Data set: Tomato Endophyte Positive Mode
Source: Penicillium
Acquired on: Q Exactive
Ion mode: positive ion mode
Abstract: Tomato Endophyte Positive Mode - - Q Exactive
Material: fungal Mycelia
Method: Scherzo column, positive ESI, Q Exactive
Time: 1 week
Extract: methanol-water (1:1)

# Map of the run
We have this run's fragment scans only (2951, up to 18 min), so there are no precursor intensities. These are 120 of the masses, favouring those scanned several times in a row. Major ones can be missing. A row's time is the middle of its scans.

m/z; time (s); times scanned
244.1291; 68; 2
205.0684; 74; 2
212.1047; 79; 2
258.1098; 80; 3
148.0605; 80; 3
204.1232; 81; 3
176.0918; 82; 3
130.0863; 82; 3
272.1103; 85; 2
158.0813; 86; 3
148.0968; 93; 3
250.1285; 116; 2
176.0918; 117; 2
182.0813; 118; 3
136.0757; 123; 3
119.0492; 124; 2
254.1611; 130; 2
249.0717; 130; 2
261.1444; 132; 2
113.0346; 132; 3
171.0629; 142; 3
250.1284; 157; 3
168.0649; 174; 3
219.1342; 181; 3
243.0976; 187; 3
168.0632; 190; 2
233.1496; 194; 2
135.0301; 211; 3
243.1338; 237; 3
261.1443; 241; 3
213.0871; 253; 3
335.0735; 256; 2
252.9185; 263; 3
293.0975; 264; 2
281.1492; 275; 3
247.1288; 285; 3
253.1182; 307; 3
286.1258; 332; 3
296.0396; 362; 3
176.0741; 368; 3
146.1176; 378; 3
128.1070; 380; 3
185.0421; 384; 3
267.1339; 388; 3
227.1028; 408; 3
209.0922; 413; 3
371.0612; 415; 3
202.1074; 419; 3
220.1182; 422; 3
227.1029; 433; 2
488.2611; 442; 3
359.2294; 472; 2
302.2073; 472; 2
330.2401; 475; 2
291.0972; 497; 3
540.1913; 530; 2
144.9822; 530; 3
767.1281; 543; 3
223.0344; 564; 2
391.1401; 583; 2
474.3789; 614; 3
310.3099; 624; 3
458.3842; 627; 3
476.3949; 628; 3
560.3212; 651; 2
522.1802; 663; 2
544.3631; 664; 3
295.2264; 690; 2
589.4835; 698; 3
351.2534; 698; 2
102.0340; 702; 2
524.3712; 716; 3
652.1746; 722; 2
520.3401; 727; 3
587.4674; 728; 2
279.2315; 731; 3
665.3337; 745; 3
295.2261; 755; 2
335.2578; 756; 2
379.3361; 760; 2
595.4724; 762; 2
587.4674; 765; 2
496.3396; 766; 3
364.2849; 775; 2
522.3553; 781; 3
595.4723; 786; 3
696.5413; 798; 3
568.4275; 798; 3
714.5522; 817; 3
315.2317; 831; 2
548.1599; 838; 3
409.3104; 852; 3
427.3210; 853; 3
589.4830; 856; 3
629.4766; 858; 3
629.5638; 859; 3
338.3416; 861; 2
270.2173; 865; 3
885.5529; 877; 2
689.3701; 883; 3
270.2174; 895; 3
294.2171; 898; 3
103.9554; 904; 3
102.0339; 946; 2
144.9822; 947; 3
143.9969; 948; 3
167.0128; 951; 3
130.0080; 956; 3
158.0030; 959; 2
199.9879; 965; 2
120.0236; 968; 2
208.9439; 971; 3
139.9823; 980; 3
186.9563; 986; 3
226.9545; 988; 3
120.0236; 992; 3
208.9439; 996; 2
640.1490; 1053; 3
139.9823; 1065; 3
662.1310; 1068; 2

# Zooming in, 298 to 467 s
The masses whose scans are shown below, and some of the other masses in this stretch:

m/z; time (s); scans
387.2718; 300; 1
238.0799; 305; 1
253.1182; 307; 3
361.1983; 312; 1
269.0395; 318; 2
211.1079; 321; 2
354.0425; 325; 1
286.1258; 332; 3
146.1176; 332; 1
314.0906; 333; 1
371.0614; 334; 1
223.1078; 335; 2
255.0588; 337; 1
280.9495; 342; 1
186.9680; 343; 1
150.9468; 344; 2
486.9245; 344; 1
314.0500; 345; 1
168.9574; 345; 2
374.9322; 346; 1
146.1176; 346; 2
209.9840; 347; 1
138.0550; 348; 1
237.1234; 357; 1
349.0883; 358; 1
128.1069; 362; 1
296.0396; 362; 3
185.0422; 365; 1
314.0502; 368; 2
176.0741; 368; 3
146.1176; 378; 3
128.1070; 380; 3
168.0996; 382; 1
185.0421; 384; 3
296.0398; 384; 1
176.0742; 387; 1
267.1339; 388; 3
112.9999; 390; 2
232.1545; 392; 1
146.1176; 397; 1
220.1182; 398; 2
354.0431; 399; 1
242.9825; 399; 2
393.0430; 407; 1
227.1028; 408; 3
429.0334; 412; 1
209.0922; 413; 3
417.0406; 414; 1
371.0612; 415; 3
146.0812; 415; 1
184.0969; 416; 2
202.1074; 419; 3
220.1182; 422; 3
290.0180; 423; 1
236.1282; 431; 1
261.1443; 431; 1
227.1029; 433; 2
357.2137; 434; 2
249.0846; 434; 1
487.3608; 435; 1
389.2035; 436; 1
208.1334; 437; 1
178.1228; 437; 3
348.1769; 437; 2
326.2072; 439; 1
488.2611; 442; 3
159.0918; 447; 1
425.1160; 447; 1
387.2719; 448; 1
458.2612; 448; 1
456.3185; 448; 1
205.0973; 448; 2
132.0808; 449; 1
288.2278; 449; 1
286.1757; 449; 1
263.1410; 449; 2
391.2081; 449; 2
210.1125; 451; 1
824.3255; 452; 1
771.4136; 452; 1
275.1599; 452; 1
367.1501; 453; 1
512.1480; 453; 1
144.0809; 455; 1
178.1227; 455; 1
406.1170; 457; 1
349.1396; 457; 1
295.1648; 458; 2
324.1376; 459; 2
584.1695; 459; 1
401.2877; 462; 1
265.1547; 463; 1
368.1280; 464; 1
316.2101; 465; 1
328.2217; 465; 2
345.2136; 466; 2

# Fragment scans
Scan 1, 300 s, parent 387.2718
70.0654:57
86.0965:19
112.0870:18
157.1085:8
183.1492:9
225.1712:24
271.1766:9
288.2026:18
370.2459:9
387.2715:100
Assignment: Likely formula C17H34N6O4 ([M+H]+, ion C17H35N6O4+).
Fragment ions: 70.0654 = C4H8N+; 86.0965 = C5H12N+; 112.0870 = C5H10N3+; 157.1085 = C6H13N4O+; 183.1492 = C10H19N2O+; 225.1712 = C11H21N4O+; 271.1766 = C12H23N4O3+; 288.2026 = C12H26N5O3+ loss of C5H9NO; 370.2459 = C17H32N5O4+ loss of NH3; 387.2715 = precursor

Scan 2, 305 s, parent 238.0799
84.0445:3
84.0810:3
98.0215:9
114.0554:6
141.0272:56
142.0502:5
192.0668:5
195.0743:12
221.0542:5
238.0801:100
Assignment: Formula candidates: C8H13N3NaO4+ 0.47. Precursor loses HNCO to 195.0743. Small ions: 142.0502 C6H8NO3+, 114.0554 C5H8NO2+, 84.0810 C5H10N+, 84.0445 C4H6NO+.

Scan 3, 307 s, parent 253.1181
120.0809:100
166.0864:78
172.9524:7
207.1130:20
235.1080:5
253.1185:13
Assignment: Level 3: C12H16N2O4 | [M+H]+ | Ser-phe or isomer | NC(CO)C(=O)NC(Cc1ccccc1)C(=O)O. Class: Organic acids and derivatives / Carboxylic acids and derivatives.
Fragment ions: 120.0809 = C8H10N+; 166.0864 = C9H12NO2+ loss of C3H5NO2; 207.1130 = C11H15N2O2+ loss of CH2O2; 235.1080 = C12H15N2O3+ loss of H2O; 253.1185 = precursor

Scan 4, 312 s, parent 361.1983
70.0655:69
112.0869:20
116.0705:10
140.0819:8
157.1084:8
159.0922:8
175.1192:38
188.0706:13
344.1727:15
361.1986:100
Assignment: Likely formula C17H24N6O3 ([M+H]+, ion C17H25N6O3+). Class: Carboxylic acids and derivatives.
Fragment ions: 70.0655 = C4H8N+; 112.0869 = C5H10N3+; 116.0705 = C5H10NO2+; 140.0819 = C6H10N3O+; 157.1084 = C6H13N4O+; 159.0922 = C10H11N2+; 175.1192 = C6H15N4O2+; 188.0706 = C11H10NO2+; 344.1727 = C17H22N5O3+ loss of NH3; 361.1986 = precursor
Candidates for C17H24N6O3 [M+H]+, with the chance of each: N=C(N)NCCCC(N)C(=O)NC(Cc1c[nH]c2ccccc12)C(=O)O 0.19; not listed 0.81

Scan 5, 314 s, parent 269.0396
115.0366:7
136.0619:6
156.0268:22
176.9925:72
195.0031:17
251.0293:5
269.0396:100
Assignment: Likely formula C6H15O8P ([M+Na]+, ion C6H15NaO8P+).
Fragment ions: 115.0366 = C3H8NaO3+; 176.9925 = C3H7NaO5P+ loss of C3H8O3; 195.0031 = C3H9NaO6P+ loss of C3H6O2; 251.0293 = C6H13NaO7P+ loss of H2O; 269.0396 = precursor
Candidates for C6H15O8P [M+Na]+, with the chance of each: glycero-3-phospho-(1'-glycerol), O=P(O)(OCC(O)CO)OCC(O)CO 0.51; bis(1,3-dihydroxypropan-2-yl) hydrogen phosphate, O=P(O)(OC(CO)CO)OC(CO)CO 0.07; O=P(O)(OCC(O)CO)OC(CO)CO 0.04; not listed 0.38

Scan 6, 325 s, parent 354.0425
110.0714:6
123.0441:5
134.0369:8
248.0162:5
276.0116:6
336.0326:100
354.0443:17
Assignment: Best ion formula, uncertain: C12H13NNaO10+. Another ion of the same compound would help confirm this.
Fragment ions: 123.0441 = C7H7O2+; 248.0162 = C9H7NNaO6+; 276.0116 = C10H7NNaO7+ loss of C2H6O3; 336.0326 = C12H11NNaO9+ loss of H2O; 354.0443 = precursor

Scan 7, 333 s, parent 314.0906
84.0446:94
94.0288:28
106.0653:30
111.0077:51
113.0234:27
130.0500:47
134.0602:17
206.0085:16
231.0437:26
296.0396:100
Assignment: Small ions: 130.0500 C5H8NO3+, 113.0234 C5H5O3+, 111.0077 C5H3O3+, 106.0653 C7H8N+, 94.0288 C5H4NO+, 84.0446 C4H6NO+. Often a marker: 84.0446 (glutamate or glutamine fragment); isomers are possible.

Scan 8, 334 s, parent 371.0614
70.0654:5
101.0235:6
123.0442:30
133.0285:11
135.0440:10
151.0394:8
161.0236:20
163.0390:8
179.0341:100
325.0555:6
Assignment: Composition C15H15O11+; not identified further.
Fragment ions: 101.0235 = C4H5O3+; 123.0442 = C7H7O2+; 133.0285 = C8H5O2+; 135.0440 = C8H7O2+; 151.0394 = C8H7O3+; 161.0236 = C9H5O3+; 163.0390 = C9H7O3+; 179.0341 = C9H7O4+; 325.0555 = C14H13O9+ loss of CH2O2

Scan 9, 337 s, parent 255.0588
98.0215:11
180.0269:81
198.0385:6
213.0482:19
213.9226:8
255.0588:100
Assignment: Likely formula C8H12N2O6 ([M+Na]+, ion C8H12N2NaO6+). Class: Carboxylic acids and derivatives.
Fragment ions: 98.0215 = C2H5NNaO2+; 180.0269 = C6H7NNaO4+ loss of C2H5NO2; 213.0482 = C6H10N2NaO5+ loss of C2H2O; 255.0588 = precursor
Candidates for C8H12N2O6 [M+Na]+, with the chance of each: 3-acetamido-4-(carboxymethylamino)-4-oxobutanoic acid, CC(=O)NC(CC(=O)O)C(=O)NCC(=O)O 0.33; CC(=O)NC(CC(=O)NCC(=O)O)C(=O)O (in silico) 0.14; not listed 0.53

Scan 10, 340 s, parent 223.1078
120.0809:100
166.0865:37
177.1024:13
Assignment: Putatively Glycyl-L-phenylalanine (C11H14N2O3, [M+H]+): NCC(=O)NC(Cc1ccccc1)C(=O)O A positional isomer or stereoisomer could give the same spectrum. Compound class: Organic acids and derivatives / Carboxylic acids and derivatives.
Fragment ions: 120.0809 = C8H10N+ phenylalanine immonium; 166.0865 = C9H12NO2+ loss of C2H3NO; 177.1024 = C10H13N2O+ loss of CH2O2

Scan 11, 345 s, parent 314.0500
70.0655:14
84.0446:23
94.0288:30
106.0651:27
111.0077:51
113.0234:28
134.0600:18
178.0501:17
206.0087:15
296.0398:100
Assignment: Best ion formula, uncertain: C12H12NO9+. Another ion of the same compound would help confirm this.
Fragment ions: 70.0655 = C4H8N+; 84.0446 = C4H6NO+; 94.0288 = C5H4NO+; 106.0651 = C7H8N+; 111.0077 = C5H3O3+; 113.0234 = C5H5O3+; 134.0600 = C8H8NO+; 178.0501 = C9H8NO3+; 296.0398 = C12H10NO8+ loss of H2O

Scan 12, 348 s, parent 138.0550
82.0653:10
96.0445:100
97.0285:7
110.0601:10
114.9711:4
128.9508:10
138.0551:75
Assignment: Composition C7H8NO2+; not identified further. May be an in-source fragment.
Fragment ions: 82.0653 = C5H8N+ loss of C2O2; 96.0445 = C5H6NO+ loss of C2H2O; 97.0285 = C5H5O2+ loss of C2H3N; 110.0601 = C6H8NO+ loss of CO; 138.0551 = precursor

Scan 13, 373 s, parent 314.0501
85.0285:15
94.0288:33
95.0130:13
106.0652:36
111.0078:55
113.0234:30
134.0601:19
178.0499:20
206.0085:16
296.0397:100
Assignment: Best ion formula, uncertain: C12H12NO9+. Another ion of the same compound would help confirm this.
Fragment ions: 85.0285 = C4H5O2+; 94.0288 = C5H4NO+; 95.0130 = C5H3O2+; 106.0652 = C7H8N+; 111.0078 = C5H3O3+; 113.0234 = C5H5O3+; 134.0601 = C8H8NO+; 178.0499 = C9H8NO3+; 296.0397 = C12H10NO8+ loss of H2O

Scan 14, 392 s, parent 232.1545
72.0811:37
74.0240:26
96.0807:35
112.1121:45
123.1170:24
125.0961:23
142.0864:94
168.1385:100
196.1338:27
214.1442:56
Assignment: Composition C11H22NO4+; not identified further.
Fragment ions: 72.0811 = C4H10N+; 74.0240 = C2H4NO2+; 96.0807 = C6H10N+; 112.1121 = C7H14N+; 123.1170 = C9H15+; 125.0961 = C8H13O+; 142.0864 = C7H12NO2+ loss of C4H10O2; 168.1385 = C10H18NO+ loss of CH2O2 + H2O; 196.1338 = C11H18NO2+ loss of 2 H2O; 214.1442 = C11H20NO3+ loss of H2O

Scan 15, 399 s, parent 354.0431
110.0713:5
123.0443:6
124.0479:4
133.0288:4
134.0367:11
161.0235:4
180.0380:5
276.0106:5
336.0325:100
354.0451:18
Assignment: Likely formula C12H13NO10 ([M+Na]+, ion C12H13NNaO10+). Another ion of the same compound would help confirm this.
Fragment ions: 123.0443 = C7H7O2+; 133.0288 = C8H5O2+; 134.0367 = C8H6O2+•; 161.0235 = C9H5O3+; 336.0325 = C12H11NNaO9+ loss of H2O; 354.0451 = precursor

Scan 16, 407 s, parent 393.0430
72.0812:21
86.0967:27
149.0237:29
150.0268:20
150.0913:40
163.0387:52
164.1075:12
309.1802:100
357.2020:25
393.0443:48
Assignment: Small ions: 164.1075 C10H14NO+, 150.0913 C9H12NO+, 86.0967 C5H12N+, 72.0812 C4H10N+. Often a marker: 86.0967 (leucine or isoleucine immonium); isomers are possible.

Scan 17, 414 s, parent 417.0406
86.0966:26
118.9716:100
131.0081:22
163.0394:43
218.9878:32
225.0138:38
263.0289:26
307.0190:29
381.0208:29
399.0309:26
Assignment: Precursor loses H2O to 399.0309, 2 H2O to 381.0208. Small ions: 86.0966 C5H12N+. Often a marker: 86.0966 (leucine or isoleucine immonium); isomers are possible.

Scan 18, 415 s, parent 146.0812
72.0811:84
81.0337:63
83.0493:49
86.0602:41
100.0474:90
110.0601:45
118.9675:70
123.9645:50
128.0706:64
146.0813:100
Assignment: Composition C6H12NO3+; not identified further.
Fragment ions: 72.0811 = C4H10N+ loss of C2H2O3; 81.0337 = C5H5O+; 83.0493 = C5H7O+ loss of CH5NO2; 86.0602 = C4H8NO+ loss of C2H4O2; 110.0601 = C6H8NO+ loss of 2 H2O; 128.0706 = C6H10NO2+ loss of H2O; 146.0813 = precursor

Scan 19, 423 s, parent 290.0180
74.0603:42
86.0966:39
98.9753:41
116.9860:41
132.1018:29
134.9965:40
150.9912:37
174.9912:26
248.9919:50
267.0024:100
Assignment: Reads as metal adduct ion.

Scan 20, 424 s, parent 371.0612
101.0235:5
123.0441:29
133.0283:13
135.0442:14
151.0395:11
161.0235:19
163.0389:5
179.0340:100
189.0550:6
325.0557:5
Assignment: Composition C15H15O11+; not identified further.
Fragment ions: 101.0235 = C4H5O3+; 123.0441 = C7H7O2+; 133.0283 = C8H5O2+; 135.0442 = C8H7O2+; 151.0395 = C8H7O3+; 161.0235 = C9H5O3+; 163.0389 = C9H7O3+; 179.0340 = C9H7O4+; 189.0550 = C11H9O3+; 325.0557 = C14H13O9+ loss of CH2O2

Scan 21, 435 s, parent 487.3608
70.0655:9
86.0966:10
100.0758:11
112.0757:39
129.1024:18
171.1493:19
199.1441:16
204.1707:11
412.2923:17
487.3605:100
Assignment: Formula candidates: C23H47N6O5+ 0.17. Small ions: 171.1493 C9H19N2O+, 129.1024 C6H13N2O+, 112.0757 C6H10NO+, 100.0758 C5H10NO+, 86.0966 C5H12N+, 70.0655 C4H8N+. Often a marker: 86.0966 (leucine or isoleucine immonium), 70.0655 (proline immonium); isomers are possible.

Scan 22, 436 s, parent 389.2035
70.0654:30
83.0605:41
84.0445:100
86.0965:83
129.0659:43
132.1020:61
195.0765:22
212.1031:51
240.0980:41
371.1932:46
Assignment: Tentatively Gln-Glu-Leu, CC(C)CC(NC(=O)C(CCC(=O)O)NC(=O)C(N)CCC(N)=O)C(=O)O or a related isomer (C16H28N4O7, [M+H]+). Class: Carboxylic acids and derivatives.
Fragment ions: 70.0654 = C4H8N+; 83.0605 = C4H7N2+; 84.0445 = C4H6NO+; 86.0965 = C5H12N+; 129.0659 = C5H9N2O2+; 132.1020 = C6H14NO2+; 195.0765 = C9H11N2O3+; 212.1031 = C9H14N3O3+; 240.0980 = C10H14N3O4+; 371.1932 = C16H27N4O6+ loss of H2O
Candidates for C16H28N4O7 [M+H]+, with the chance of each: Gln-Glu-Leu, CC(C)CC(NC(=O)C(CCC(=O)O)NC(=O)C(N)CCC(N)=O)C(=O)O 0.34; Gln-Glu-Ile, CCC(C)C(NC(=O)C(CCC(=O)O)NC(=O)C(N)CCC(N)=O)C(=O)O 0.09; Glu-Gln-Leu, CC(C)CC(NC(=O)C(CCC(N)=O)NC(=O)C(N)CCC(=O)O)C(=O)O 0.08; not listed 0.49

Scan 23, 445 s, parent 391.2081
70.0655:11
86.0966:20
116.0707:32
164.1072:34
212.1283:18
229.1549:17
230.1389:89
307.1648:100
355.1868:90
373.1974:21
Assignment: Likely formula C17H30N2O8 ([M+H]+, ion C17H31N2O8+). Class: Carboxylic acids and derivatives.
Fragment ions: 70.0655 = C4H8N+; 86.0966 = C5H12N+; 116.0707 = C5H10NO2+; 164.1072 = C10H14NO+; 212.1283 = C11H18NO3+; 229.1549 = C11H21N2O3+; 230.1389 = C11H20NO4+; 307.1648 = C16H23N2O4+; 355.1868 = C17H27N2O6+ loss of 2 H2O; 373.1974 = C17H29N2O7+ loss of H2O
Candidates for C17H30N2O8 [M+H]+, with the chance of each: CC(C)CC(NCC(=O)C(O)C(O)C(O)CO)C(=O)N1CCCC1C(=O)O (in silico) 0.15; not listed 0.85

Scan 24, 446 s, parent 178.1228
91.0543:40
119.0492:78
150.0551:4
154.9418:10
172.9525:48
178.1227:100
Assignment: Composition C11H16NO+; not identified further.
Fragment ions: 91.0543 = C7H7+ loss of C4H9NO; 119.0492 = C8H7O+ loss of C3H9N; 178.1227 = precursor
Candidates for C11H16NO [M]+, with the chance of each: (2-formylphenyl)methyl-trimethylazanium, C[N+](C)(C)Cc1ccccc1C=O 0.25; [(E)-2-(4-hydroxyphenyl)ethenyl]-trimethylazanium, C[N+](C)(C)C=Cc1ccc(O)cc1 0.06; trimethyl(phenacyl)azanium, C[N+](C)(C)CC(=O)c1ccccc1 0.05; trimethyl-(4-methylbenzoyl)azanium, Cc1ccc(C(=O)[N+](C)(C)C)cc1 0.04; not listed 0.60

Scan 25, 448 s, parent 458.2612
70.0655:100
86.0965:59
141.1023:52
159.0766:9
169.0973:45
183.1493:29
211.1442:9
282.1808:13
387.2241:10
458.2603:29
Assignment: Likely formula C20H35N5O7 ([M+H]+, ion C20H36N5O7+). Class: Polypeptides.
Fragment ions: 70.0655 = C4H8N+; 86.0965 = C5H12N+; 141.1023 = C7H13N2O+; 159.0766 = C6H11N2O3+; 169.0973 = C8H13N2O2+; 183.1493 = C10H19N2O+; 211.1442 = C11H19N2O2+; 282.1808 = C14H24N3O3+; 387.2241 = C17H31N4O6+ loss of C3H5NO; 458.2603 = precursor

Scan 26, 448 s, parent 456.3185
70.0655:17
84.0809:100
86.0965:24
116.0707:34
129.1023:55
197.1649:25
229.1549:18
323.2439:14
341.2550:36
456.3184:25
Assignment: Likely formula C22H41N5O5 ([M+H]+, ion C22H42N5O5+).
Fragment ions: 70.0655 = C4H8N+; 84.0809 = C5H10N+; 86.0965 = C5H12N+; 116.0707 = C5H10NO2+; 129.1023 = C6H13N2O+; 197.1649 = C11H21N2O+; 229.1549 = C11H21N2O3+; 323.2439 = C17H31N4O2+; 341.2550 = C17H33N4O3+; 456.3184 = precursor
Candidates for C22H41N5O5 [M+H]+, with the chance of each: CC(C)CC(NC(=O)C(NC(=O)C(N)CCCCN)C(C)C)C(=O)N1CCCC1C(=O)O (in silico) 0.09; CCC(C)C(NC(=O)C(NC(=O)C(N)CCCCN)C(C)C)C(=O)N1CCCC1C(=O)O (in silico) 0.03; not listed 0.88

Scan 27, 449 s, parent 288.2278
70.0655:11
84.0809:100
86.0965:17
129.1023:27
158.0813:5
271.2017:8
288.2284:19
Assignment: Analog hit: H-Lys-Leu-OH | CC(C)CC(NC(=O)C(N)CCCCN)C(=O)O | [M+H]+ | delta +28.0313 | +C2H4. Ion C14H30N3O3+, neutral C14H29N3O3. Treat the relationship as a lead only.
Fragment ions: 84.0809 = C5H10N+; 86.0965 = C5H12N+; 129.1023 = C6H13N2O+; 158.0813 = C7H12NO3+; 271.2017 = C14H27N2O3+ loss of NH3; 288.2284 = precursor

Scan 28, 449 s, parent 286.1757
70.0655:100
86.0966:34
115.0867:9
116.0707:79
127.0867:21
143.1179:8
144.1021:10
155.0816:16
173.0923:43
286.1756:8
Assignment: Likely formula C13H23N3O4 ([M+H]+, ion C13H24N3O4+).
Fragment ions: 70.0655 = C4H8N+; 86.0966 = C5H12N+; 115.0867 = C5H11N2O+; 116.0707 = C5H10NO2+; 127.0867 = C6H11N2O+; 143.1179 = C7H15N2O+; 144.1021 = C7H14NO2+; 155.0816 = C7H11N2O2+; 173.0923 = C7H13N2O3+; 286.1756 = precursor
Candidates for C13H23N3O4 [M+H]+, with the chance of each: Gly-Pro-Ile, CCC(C)C(NC(=O)C1CCCN1C(=O)CN)C(=O)O 0.15; Gly-Pro-Leu, CC(C)CC(NC(=O)C1CCCN1C(=O)CN)C(=O)O 0.10; not listed 0.75

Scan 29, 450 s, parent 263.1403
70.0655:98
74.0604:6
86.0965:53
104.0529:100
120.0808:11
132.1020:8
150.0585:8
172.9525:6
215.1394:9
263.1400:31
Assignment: Best ion formula, uncertain: C14H19N2O3+. A better scan would help confirm this.
Fragment ions: 70.0655 = C4H8N+; 74.0604 = C3H8NO+; 86.0965 = C5H12N+; 120.0808 = C8H10N+; 132.1020 = C6H14NO2+; 263.1400 = precursor

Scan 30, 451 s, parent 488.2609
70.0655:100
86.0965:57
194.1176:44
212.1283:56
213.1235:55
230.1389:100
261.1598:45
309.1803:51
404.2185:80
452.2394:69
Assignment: Likely formula C22H37N3O9 ([M+H]+, ion C22H38N3O9+).
Fragment ions: 70.0655 = C4H8N+; 86.0965 = C5H12N+; 194.1176 = C11H16NO2+; 212.1283 = C11H18NO3+; 213.1235 = C10H17N2O3+; 230.1389 = C11H20NO4+; 261.1598 = C15H21N2O2+; 309.1803 = C16H25N2O4+; 404.2185 = C21H30N3O5+; 452.2394 = C22H34N3O7+ loss of 2 H2O
Candidates for C22H37N3O9 [M+H]+, with the chance of each: CC(C)CC(NCC(=O)C(O)C(O)C(O)CO)C(=O)N1CCCC1C(=O)N1CCCC1C(=O)O (in silico) 0.09; CCC(C)C(NCC(=O)C(O)C(O)C(O)CO)C(=O)N1CCCC1C(=O)N1CCCC1C(=O)O (in silico) 0.05; not listed 0.86

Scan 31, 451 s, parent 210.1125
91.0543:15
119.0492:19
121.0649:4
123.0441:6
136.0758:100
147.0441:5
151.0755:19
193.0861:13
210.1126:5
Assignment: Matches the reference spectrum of Tyrosine ethyl ester. Formula C11H15NO3, ion [M+H]+, structure CCOC(=O)C(N)Cc1ccc(O)cc1. (Organic acids and derivatives / Carboxylic acids and derivatives).
Fragment ions: 91.0543 = C7H7+ benzyl/tropylium; 119.0492 = C8H7O+ loss of C3H9NO2; 121.0649 = C8H9O+ loss of C3H7NO2; 123.0441 = C7H7O2+ loss of C4H9NO; 136.0758 = C8H10NO+ tyrosine immonium; 147.0441 = C9H7O2+; 151.0755 = C9H11O2+ loss of C2H5NO; 193.0861 = C11H13O3+ loss of NH3; 210.1126 = precursor

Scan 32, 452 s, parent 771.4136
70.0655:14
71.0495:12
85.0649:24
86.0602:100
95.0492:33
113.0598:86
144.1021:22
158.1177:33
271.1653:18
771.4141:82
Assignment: Likely formula C35H58N6O13 ([M+H]+, ion C35H59N6O13+). Class: Carboxylic acids and derivatives.
Fragment ions: 70.0655 = C4H8N+; 71.0495 = C4H7O+; 85.0649 = C5H9O+; 86.0602 = C4H8NO+; 95.0492 = C6H7O+; 113.0598 = C6H9O2+; 144.1021 = C7H14NO2+; 158.1177 = C8H16NO2+; 271.1653 = C13H23N2O4+; 771.4141 = precursor
Candidates for C35H58N6O13 [M+H]+, with the chance of each: CC(=CC(=O)N(O)CCCC1N=C(O)C(CCCN(O)C(=O)C=C(C)CCOC(=O)C(CCCN(O)C(=O)C=C(C)C(O)CO)N(C)C)N=C1O)CCO (in silico) 0.06; CC(=CC(=O)N(O)CCCC(C(=O)OCCC(C)=CC(=O)N(O)CCCC1N=C(O)C(CCCN(O)C(=O)C=C(CO)CCO)N=C1O)N(C)C)CCO (in silico) 0.06; not listed 0.88

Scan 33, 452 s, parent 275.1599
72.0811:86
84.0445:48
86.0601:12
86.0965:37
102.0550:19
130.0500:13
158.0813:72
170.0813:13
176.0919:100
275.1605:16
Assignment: Likely formula C12H22N2O5 ([M+H]+, ion C12H23N2O5+). Class: Carboxylic acids and derivatives.
Fragment ions: 72.0811 = C4H10N+; 84.0445 = C4H6NO+; 86.0601 = C4H8NO+; 86.0965 = C5H12N+; 102.0550 = C4H8NO2+; 130.0500 = C5H8NO3+; 158.0813 = C7H12NO3+; 170.0813 = C8H12NO3+; 176.0919 = C7H14NO4+ loss of C5H9NO; 275.1605 = precursor
Candidates for C12H22N2O5 [M+H]+, with the chance of each: CCOC(=O)C(CCC(=O)O)NC(=O)C(N)C(C)C (in silico) 0.20; not listed 0.80

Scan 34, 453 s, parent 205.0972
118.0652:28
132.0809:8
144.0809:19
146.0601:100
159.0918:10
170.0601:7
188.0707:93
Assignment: [M+H]+ of Tryptophan (C11H12N2O2); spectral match. NC(Cc1c[nH]c2ccccc12)C(=O)O The spectrum does not separate it from O=C(O)CNCc1c[nH]c2ccccc12. Compound class: Indoles and derivatives.
Fragment ions: 118.0652 = C8H8N+ loss of C3H5NO2; 132.0809 = C9H10N+ loss of C2H3NO2; 144.0809 = C10H10N+ loss of CH3NO2; 146.0601 = C9H8NO+ loss of C2H5NO; 159.0918 = C10H11N2+ loss of CH2O2; 170.0601 = C11H8NO+ loss of H2O + NH3; 188.0707 = C11H10NO2+ loss of NH3

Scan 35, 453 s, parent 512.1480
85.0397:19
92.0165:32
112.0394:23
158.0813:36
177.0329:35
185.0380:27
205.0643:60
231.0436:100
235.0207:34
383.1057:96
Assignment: Precursor loses C5H7NO3 to 383.1057. Small ions: 158.0813 C7H12NO3+, 112.0394 C5H6NO2+, 85.0397 C3H5N2O+.

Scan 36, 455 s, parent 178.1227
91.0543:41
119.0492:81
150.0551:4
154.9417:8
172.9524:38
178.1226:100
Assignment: Composition C11H16NO+; not identified further.
Fragment ions: 91.0543 = C7H7+ loss of C4H9NO; 119.0492 = C8H7O+ loss of C3H9N; 178.1226 = precursor
Candidates for C11H16NO [M]+, with the chance of each: (2-formylphenyl)methyl-trimethylazanium, C[N+](C)(C)Cc1ccccc1C=O 0.25; [(E)-2-(4-hydroxyphenyl)ethenyl]-trimethylazanium, C[N+](C)(C)C=Cc1ccc(O)cc1 0.06; trimethyl(phenacyl)azanium, C[N+](C)(C)CC(=O)c1ccccc1 0.05; trimethyl-(4-methylbenzoyl)azanium, Cc1ccc(C(=O)[N+](C)(C)C)cc1 0.04; not listed 0.60

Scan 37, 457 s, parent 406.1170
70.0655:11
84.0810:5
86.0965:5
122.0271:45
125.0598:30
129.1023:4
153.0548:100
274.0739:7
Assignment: Precursor ion composition C16H24NO9S+; no structure assigned.
Fragment ions: 125.0598 = C7H9O2+; 153.0548 = C8H9O3+; 274.0739 = C11H16NO5S+

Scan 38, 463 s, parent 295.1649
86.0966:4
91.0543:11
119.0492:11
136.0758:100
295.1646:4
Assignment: [M+H]+ of C15H22N2O4: H-Tyr-Leu-OH, CC(C)CC(NC(=O)C(N)Cc1ccc(O)cc1)C(=O)O, or an isomer much like it. Class: Carboxylic acids and derivatives.
Fragment ions: 86.0966 = C5H12N+; 91.0543 = C7H7+; 119.0492 = C8H7O+; 136.0758 = C8H10NO+; 295.1646 = precursor
Candidates for C15H22N2O4 [M+H]+, with the chance of each: H-Tyr-Leu-OH, CC(C)CC(NC(=O)C(N)Cc1ccc(O)cc1)C(=O)O 0.40; H-Tyr-Ile-OH, CCC(C)C(NC(=O)C(N)Cc1ccc(O)cc1)C(=O)O 0.09; not listed 0.51

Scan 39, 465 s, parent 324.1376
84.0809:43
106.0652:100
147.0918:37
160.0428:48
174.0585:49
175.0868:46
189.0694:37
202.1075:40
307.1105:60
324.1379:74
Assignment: Composition C15H22N3O3S+; not identified further. Class: Carboxylic acids and derivatives.
Fragment ions: 84.0809 = C5H10N+; 106.0652 = C7H8N+; 147.0918 = C9H11N2+; 160.0428 = C6H10NO2S+; 174.0585 = C7H12NO2S+; 175.0868 = C10H11N2O+; 189.0694 = C7H13N2O2S+; 307.1105 = C15H19N2O3S+ loss of NH3; 324.1379 = precursor

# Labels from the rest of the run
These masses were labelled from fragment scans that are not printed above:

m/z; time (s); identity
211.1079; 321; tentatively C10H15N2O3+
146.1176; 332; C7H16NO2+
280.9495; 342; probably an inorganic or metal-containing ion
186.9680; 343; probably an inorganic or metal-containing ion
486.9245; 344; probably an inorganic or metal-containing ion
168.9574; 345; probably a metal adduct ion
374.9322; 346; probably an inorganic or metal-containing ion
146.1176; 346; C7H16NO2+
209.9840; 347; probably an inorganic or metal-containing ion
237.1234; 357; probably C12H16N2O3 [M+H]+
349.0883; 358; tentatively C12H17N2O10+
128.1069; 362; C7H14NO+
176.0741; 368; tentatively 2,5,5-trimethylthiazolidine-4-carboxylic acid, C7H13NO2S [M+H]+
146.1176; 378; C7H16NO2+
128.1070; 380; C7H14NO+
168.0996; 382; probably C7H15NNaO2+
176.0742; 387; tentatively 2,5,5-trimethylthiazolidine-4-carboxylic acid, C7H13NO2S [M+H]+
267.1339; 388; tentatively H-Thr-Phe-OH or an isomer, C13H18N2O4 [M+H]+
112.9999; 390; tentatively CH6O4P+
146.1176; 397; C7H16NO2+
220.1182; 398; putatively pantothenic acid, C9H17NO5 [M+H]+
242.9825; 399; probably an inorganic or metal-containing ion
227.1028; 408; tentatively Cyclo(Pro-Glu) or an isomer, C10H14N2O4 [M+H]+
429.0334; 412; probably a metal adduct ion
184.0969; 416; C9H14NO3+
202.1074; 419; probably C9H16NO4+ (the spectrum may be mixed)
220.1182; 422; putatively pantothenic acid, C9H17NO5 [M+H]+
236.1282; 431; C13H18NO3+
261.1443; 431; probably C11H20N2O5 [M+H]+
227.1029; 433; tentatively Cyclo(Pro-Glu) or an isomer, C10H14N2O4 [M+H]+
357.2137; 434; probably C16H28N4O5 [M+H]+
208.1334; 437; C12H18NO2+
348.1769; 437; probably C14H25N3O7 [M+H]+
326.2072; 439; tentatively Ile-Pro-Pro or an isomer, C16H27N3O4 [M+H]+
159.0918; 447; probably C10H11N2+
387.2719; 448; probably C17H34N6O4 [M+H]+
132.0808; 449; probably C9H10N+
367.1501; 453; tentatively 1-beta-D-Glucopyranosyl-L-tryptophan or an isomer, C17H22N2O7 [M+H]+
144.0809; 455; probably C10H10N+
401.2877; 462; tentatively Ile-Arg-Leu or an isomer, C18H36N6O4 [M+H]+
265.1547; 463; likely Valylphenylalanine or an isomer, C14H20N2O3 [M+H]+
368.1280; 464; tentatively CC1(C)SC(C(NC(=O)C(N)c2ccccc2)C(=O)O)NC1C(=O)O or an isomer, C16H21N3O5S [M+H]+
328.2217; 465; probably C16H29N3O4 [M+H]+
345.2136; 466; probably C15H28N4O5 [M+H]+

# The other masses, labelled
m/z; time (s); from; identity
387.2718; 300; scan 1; probably C17H34N6O4 [M+H]+
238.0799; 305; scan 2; unlabelled
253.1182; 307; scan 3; tentatively Ser-phe or an isomer, C12H16N2O4 [M+H]+
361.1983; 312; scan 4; probably C17H24N6O3 [M+H]+
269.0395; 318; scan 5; probably C6H15O8P [M+Na]+
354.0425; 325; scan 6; tentatively C12H13NNaO10+
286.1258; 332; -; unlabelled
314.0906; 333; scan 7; unlabelled
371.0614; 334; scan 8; C15H15O11+
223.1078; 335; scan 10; putatively Glycyl-L-phenylalanine, C11H14N2O3 [M+H]+
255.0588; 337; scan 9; probably C8H12N2O6 [M+Na]+
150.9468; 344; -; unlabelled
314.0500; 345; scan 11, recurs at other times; tentatively C12H12NO9+ (perhaps background, or a peak's tail)
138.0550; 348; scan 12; C7H8NO2+
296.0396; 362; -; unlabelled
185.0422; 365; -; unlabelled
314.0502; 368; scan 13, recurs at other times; tentatively C12H12NO9+ (perhaps background, or a peak's tail)
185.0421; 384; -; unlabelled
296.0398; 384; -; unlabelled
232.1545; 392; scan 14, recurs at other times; C11H22NO4+ (perhaps background, or a peak's tail)
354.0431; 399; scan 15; probably C12H13NO10 [M+Na]+
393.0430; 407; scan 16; unlabelled
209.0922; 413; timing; probably [M+H-H2O]+ of the molecule that gives 227.1028 (tentatively Cyclo(Pro-Glu) or an isomer)
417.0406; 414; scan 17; unlabelled
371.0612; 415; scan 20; C15H15O11+
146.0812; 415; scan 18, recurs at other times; C6H12NO3+ (perhaps background, or a peak's tail)
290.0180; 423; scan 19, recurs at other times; probably a metal adduct ion (perhaps background, or a peak's tail)
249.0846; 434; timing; probably [M+Na]+ of the molecule that gives 227.1029 (tentatively Cyclo(Pro-Glu) or an isomer)
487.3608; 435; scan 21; unlabelled
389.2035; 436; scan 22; tentatively Gln-Glu-Leu or an isomer, C16H28N4O7 [M+H]+
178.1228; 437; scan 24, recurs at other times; C11H16NO+ (perhaps background, or a peak's tail)
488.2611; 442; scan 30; probably C22H37N3O9 [M+H]+
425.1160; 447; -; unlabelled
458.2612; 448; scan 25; probably C20H35N5O7 [M+H]+
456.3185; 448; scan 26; probably C22H41N5O5 [M+H]+
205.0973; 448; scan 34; putatively Tryptophan or an isomer, C11H12N2O2 [M+H]+
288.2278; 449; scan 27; probably C14H29N3O3 [M+H]+
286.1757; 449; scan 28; probably C13H23N3O4 [M+H]+
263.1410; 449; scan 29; tentatively C14H19N2O3+
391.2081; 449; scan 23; probably C17H30N2O8 [M+H]+
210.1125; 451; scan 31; putatively Tyrosine ethyl ester, C11H15NO3 [M+H]+
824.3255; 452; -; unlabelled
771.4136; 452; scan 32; probably C35H58N6O13 [M+H]+
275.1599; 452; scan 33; probably C12H22N2O5 [M+H]+
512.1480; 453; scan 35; unlabelled
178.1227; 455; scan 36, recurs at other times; C11H16NO+ (perhaps background, or a peak's tail)
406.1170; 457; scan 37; C16H24NO9S+
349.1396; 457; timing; probably [M+H-H2O]+ of the molecule that gives 367.1501 (tentatively 1-beta-D-Glucopyranosyl-L-tryptophan or an isomer)
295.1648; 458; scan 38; H-Tyr-Leu-OH or an isomer, C15H22N2O4 [M+H]+
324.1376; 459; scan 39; C15H22N3O3S+
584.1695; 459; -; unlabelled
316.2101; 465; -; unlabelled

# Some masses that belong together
- At 408 s, 2 masses probably come from one molecule, tentatively Cyclo(Pro-Glu) or an isomer (C10H14N2O4): 227.1028 [M+H]+ and 209.0922 [M+H-H2O]+.
- At 433 s, 2 masses probably come from one molecule, tentatively Cyclo(Pro-Glu) or an isomer (C10H14N2O4): 227.1029 [M+H]+ and 249.0846 [M+Na]+.
- At 453 s, 2 masses probably come from one molecule, tentatively 1-beta-D-Glucopyranosyl-L-tryptophan or an isomer (C17H22N2O7): 367.1501 [M+H]+ and 349.1396 [M+H-H2O]+.